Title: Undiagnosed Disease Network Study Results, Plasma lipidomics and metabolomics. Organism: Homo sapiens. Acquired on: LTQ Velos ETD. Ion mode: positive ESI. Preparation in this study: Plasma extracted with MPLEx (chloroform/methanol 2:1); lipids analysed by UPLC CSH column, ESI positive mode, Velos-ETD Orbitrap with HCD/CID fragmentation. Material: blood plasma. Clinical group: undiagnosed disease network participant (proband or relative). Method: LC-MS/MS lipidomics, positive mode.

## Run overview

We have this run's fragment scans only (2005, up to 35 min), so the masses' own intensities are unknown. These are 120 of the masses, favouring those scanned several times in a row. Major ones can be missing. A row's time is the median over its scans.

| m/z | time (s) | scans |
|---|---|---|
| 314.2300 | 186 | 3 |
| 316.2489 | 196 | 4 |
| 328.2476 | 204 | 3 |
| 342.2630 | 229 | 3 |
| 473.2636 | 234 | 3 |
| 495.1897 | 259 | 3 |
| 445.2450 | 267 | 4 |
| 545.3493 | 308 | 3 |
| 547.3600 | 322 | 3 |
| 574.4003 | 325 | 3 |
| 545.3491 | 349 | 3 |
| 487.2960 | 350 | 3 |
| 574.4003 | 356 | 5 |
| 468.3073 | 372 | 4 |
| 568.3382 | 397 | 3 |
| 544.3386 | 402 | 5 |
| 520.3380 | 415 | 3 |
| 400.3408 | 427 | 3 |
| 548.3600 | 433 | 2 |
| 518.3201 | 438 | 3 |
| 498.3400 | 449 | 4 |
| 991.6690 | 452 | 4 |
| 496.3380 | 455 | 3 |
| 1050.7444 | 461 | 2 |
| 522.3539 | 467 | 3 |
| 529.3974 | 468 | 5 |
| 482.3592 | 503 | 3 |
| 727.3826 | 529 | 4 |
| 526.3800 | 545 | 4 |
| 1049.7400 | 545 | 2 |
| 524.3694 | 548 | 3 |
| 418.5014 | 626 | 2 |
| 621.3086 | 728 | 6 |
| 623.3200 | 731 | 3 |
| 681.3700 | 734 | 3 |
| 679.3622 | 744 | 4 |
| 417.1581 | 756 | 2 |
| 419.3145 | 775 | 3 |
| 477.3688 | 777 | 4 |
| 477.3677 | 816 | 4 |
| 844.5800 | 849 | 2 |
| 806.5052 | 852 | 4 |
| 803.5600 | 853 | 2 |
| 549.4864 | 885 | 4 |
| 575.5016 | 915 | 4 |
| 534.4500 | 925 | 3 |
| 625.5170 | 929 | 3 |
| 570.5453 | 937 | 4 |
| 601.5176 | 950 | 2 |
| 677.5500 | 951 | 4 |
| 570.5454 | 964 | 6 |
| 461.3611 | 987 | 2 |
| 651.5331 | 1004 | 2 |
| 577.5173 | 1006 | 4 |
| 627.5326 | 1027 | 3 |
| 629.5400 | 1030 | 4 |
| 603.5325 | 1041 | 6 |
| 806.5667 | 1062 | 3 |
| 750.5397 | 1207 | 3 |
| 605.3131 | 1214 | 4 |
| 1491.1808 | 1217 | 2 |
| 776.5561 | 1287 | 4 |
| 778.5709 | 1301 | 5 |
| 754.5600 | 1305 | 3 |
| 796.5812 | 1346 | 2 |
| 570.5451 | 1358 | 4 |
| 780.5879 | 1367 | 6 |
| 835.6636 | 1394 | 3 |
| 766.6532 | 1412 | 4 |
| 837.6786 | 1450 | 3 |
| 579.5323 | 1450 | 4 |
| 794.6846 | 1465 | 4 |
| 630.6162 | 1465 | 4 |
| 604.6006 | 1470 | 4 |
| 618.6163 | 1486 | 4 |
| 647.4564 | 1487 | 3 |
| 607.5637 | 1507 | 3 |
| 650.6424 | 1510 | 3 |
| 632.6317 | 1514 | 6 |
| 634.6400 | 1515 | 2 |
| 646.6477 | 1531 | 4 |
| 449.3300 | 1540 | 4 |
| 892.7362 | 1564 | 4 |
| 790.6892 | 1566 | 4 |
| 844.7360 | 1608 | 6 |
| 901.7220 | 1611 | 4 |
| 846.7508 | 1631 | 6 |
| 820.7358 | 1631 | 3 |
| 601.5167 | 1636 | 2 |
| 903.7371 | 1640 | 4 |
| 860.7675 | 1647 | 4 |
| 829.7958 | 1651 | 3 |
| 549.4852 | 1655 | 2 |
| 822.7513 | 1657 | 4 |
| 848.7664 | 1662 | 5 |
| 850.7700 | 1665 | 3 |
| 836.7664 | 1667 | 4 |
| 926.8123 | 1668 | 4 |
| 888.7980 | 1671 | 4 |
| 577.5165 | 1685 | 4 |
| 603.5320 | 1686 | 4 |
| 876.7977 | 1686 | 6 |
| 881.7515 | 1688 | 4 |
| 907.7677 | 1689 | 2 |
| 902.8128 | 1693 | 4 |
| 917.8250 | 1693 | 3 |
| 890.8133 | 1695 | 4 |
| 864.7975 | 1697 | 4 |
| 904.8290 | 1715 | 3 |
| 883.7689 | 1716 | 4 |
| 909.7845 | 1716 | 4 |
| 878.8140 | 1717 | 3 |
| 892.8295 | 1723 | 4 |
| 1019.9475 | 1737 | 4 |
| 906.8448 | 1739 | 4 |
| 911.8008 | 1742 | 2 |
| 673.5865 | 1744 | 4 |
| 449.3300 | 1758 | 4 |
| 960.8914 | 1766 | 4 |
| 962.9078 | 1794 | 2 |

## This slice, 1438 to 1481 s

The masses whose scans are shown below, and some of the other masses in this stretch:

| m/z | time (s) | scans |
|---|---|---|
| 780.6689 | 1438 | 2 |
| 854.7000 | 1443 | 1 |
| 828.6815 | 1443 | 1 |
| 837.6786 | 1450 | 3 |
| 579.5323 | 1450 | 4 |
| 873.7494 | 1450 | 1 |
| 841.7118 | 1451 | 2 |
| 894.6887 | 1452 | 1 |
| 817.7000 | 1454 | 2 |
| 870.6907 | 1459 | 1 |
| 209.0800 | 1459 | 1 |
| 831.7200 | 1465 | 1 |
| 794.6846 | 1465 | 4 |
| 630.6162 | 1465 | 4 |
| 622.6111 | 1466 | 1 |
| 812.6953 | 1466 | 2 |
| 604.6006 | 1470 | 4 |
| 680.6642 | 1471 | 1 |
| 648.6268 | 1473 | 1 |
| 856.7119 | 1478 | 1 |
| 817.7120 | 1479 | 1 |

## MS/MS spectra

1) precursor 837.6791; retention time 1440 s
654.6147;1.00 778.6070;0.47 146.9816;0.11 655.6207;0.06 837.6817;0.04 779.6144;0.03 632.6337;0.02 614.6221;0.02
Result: Likely the lipid SM 42:1;O2 (C47H95N2O6P, [M+Na]+).
Peak formulas, by exact mass: m/z 837.6817 precursor; m/z 778.6070 C44H86NNaO6P+ (C3H9N lost); m/z 146.9816 C2H5NaO4P+

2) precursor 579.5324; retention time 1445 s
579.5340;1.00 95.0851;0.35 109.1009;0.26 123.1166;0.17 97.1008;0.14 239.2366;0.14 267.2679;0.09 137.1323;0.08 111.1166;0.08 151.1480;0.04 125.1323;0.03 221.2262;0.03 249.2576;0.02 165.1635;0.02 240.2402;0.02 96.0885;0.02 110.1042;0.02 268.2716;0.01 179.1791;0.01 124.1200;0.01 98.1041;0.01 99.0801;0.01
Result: Best ion formula, uncertain: C37H71O4+.
Peak formulas, by exact mass: m/z 579.5340 precursor; m/z 267.2679 C18H35O+; m/z 249.2576 C18H33+; m/z 239.2366 C16H31O+; m/z 221.2262 C16H29+; m/z 165.1635 C12H21+; m/z 151.1480 C11H19+; m/z 137.1323 C10H17+; m/z 125.1323 C9H17+; m/z 123.1166 C9H15+; m/z 111.1166 C8H15+; m/z 109.1009 C8H13+; m/z 97.1008 C7H13+; m/z 95.0851 C7H11+

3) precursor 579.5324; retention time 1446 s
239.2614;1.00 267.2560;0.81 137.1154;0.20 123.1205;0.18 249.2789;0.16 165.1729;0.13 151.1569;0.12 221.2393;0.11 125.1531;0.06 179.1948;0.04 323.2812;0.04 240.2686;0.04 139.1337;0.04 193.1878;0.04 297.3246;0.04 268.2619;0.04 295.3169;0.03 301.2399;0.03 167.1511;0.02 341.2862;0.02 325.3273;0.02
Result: Ion formula C37H71O4+; adduct and structure open. A better scan would help confirm this.

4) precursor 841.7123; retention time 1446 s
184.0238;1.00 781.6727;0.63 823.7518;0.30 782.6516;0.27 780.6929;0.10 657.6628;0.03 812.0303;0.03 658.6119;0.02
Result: Ion formula C49H98N2O6P+; adduct and structure open. A better scan would help confirm this.

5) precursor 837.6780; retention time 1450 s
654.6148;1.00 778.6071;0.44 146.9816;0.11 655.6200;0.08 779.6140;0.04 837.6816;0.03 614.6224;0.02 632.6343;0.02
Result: Likely the lipid SM 42:1;O2 (C47H95N2O6P, [M+Na]+).
Peak formulas, by exact mass: m/z 837.6816 precursor; m/z 778.6071 C44H86NNaO6P+ (C3H9N lost); m/z 146.9816 C2H5NaO4P+

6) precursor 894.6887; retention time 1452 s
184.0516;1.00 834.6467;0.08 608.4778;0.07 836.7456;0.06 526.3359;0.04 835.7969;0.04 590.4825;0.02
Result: Best ion formula, uncertain: C50H98NNaO8P+.

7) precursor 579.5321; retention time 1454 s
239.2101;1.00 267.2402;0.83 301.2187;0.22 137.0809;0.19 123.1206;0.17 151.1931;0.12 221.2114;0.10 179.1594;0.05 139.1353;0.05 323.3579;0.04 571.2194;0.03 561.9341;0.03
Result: Ion formula C37H71O4+; adduct and structure open. A better scan would help confirm this.

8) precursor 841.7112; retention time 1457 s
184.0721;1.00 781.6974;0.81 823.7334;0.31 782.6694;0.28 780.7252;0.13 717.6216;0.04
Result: sphingomyelin; SM 44:2;O2; C49H97N2O6P; [M+H]+.
Peak formulas, by exact mass: m/z 184.0721 C5H15NO4P+

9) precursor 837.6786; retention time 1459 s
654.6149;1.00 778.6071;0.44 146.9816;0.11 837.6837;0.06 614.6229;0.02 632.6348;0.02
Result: Likely the lipid SM 42:1;O2 (C47H95N2O6P, [M+Na]+).
Peak formulas, by exact mass: m/z 837.6837 precursor; m/z 778.6071 C44H86NNaO6P+ (C3H9N lost); m/z 146.9816 C2H5NaO4P+

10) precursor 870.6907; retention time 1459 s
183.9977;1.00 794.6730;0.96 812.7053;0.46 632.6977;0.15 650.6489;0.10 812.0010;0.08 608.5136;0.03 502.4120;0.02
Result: Best ion formula, uncertain: C50H97NO8P+. A better scan would help confirm this.

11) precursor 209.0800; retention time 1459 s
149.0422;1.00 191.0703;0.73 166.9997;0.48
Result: Likely formula C11H12O4 ([M+H]+, ion C11H13O4+). Much of the strong signal is not assigned to this ion.

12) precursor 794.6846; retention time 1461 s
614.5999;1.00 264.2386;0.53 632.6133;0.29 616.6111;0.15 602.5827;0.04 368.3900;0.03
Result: Likely the lipid HexCer 42:1;O2 (C48H93NO8, [M+H-H2O]+). A better scan would help confirm this.
Peak formulas, by exact mass: m/z 632.6133 C45H78N+; m/z 614.5999 C42H78O2+•

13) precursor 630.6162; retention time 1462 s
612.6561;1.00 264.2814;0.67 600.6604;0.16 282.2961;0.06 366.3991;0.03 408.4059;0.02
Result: Ion formula C42H80NO2+; adduct and structure open. A better scan would help confirm this. Much of the strong signal is not assigned to this ion.

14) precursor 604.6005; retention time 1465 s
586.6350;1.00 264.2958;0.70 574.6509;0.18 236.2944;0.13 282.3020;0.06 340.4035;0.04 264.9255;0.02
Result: Best ion formula, uncertain: C40H78NO2+. A better scan would help confirm this. Much of the strong signal is not assigned to this ion.

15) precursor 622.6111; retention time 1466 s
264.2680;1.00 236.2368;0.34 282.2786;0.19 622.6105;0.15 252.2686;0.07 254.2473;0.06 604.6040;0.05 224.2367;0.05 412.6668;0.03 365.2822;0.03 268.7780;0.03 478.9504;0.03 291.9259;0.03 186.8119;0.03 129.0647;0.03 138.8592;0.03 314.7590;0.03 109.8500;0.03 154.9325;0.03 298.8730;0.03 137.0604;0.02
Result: [M+H]+ of Cer 40:1;O2, C40H79NO3 (rule-based lipid annotation).
Peak formulas, by exact mass: m/z 622.6105 precursor; m/z 604.6040 C40H78NO2+ (H2O lost); m/z 282.2786 C18H36NO+; m/z 264.2680 C18H34N+; m/z 254.2473 C16H32NO+; m/z 252.2686 C17H34N+; m/z 236.2368 C16H30N+; m/z 224.2367 C15H30N+

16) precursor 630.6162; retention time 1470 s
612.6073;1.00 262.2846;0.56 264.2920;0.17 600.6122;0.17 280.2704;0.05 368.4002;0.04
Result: Likely formula C42H81NO3 ([M+H-H2O]+, ion C42H80NO2+). A better scan would help confirm this.
Peak formulas, by exact mass: m/z 612.6073 C42H78NO+ (H2O lost)

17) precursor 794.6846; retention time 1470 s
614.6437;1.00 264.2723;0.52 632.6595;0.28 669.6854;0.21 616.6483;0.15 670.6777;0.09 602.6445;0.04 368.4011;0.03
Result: Ion formula C48H92NO7+; adduct and structure open. A better scan would help confirm this.

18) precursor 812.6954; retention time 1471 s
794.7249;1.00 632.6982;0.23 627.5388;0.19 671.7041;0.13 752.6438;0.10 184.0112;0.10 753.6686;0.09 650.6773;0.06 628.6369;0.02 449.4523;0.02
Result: Best ion formula, uncertain: C48H94NO8+. A better scan would help confirm this. Much of the strong signal is not assigned to this ion.

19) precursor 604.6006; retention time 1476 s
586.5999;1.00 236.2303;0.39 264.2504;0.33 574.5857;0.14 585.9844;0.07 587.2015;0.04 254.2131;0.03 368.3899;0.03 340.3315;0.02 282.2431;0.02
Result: Elutes with scan 15, and together they fit one molecule, C40H79NO3, as [M+H]+ there and [M+H-H2O]+ here. So this ion is probably C40H78NO2+.

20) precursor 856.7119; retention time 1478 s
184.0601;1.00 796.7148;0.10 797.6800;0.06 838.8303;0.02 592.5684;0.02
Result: Likely formula C50H98NO7P ([M+H]+, ion C50H99NO7P+). A better scan would help confirm this.
Peak formulas, by exact mass: m/z 797.6800 C48H94O6P+ (C2H5NO lost); m/z 184.0601 C8H10NO4+

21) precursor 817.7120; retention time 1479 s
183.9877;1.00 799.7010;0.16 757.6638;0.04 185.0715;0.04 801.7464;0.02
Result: Ion formula C47H98N2O6P+; adduct and structure open. A better scan would help confirm this.

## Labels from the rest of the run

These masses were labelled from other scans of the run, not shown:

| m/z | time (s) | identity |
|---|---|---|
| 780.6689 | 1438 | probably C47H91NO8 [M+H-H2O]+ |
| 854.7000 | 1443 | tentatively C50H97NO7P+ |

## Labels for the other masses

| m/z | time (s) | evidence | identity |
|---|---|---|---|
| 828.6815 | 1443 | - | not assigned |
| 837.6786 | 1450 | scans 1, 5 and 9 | likely SM 42:1;O2, C47H95N2O6P [M+Na]+ |
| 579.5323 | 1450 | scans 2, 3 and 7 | tentatively C37H71O4+ |
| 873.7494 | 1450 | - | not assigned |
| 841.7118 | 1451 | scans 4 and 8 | SM 44:2;O2, C49H97N2O6P [M+H]+ |
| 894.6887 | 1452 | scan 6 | tentatively C50H98NNaO8P+ |
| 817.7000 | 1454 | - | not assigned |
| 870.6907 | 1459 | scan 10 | tentatively C50H97NO8P+ |
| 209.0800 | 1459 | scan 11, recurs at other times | probably C11H12O4 [M+H]+ (the spectrum may be mixed) (perhaps background, or a peak's tail) |
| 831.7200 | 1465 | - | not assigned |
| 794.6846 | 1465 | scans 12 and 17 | likely HexCer 42:1;O2, C48H93NO8 [M+H-H2O]+ |
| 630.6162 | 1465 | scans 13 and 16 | probably C42H81NO3 [M+H-H2O]+ |
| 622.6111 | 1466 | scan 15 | Cer 40:1;O2, C40H79NO3 [M+H]+ |
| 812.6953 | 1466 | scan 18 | tentatively C48H94NO8+ (the spectrum may be mixed) |
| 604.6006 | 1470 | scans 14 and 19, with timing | probably [M+H-H2O]+ of the molecule that gives 622.6111 (Cer 40:1;O2) |
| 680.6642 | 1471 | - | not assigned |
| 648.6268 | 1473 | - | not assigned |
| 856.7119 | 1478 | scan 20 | probably C50H98NO7P [M+H]+ |
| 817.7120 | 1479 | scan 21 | probably C47H98N2O6P+ |

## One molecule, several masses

- At 1466 s, 2 masses probably come from one molecule, Cer 40:1;O2 (C40H79NO3): 622.6111 [M+H]+ and 604.6006 [M+H-H2O]+.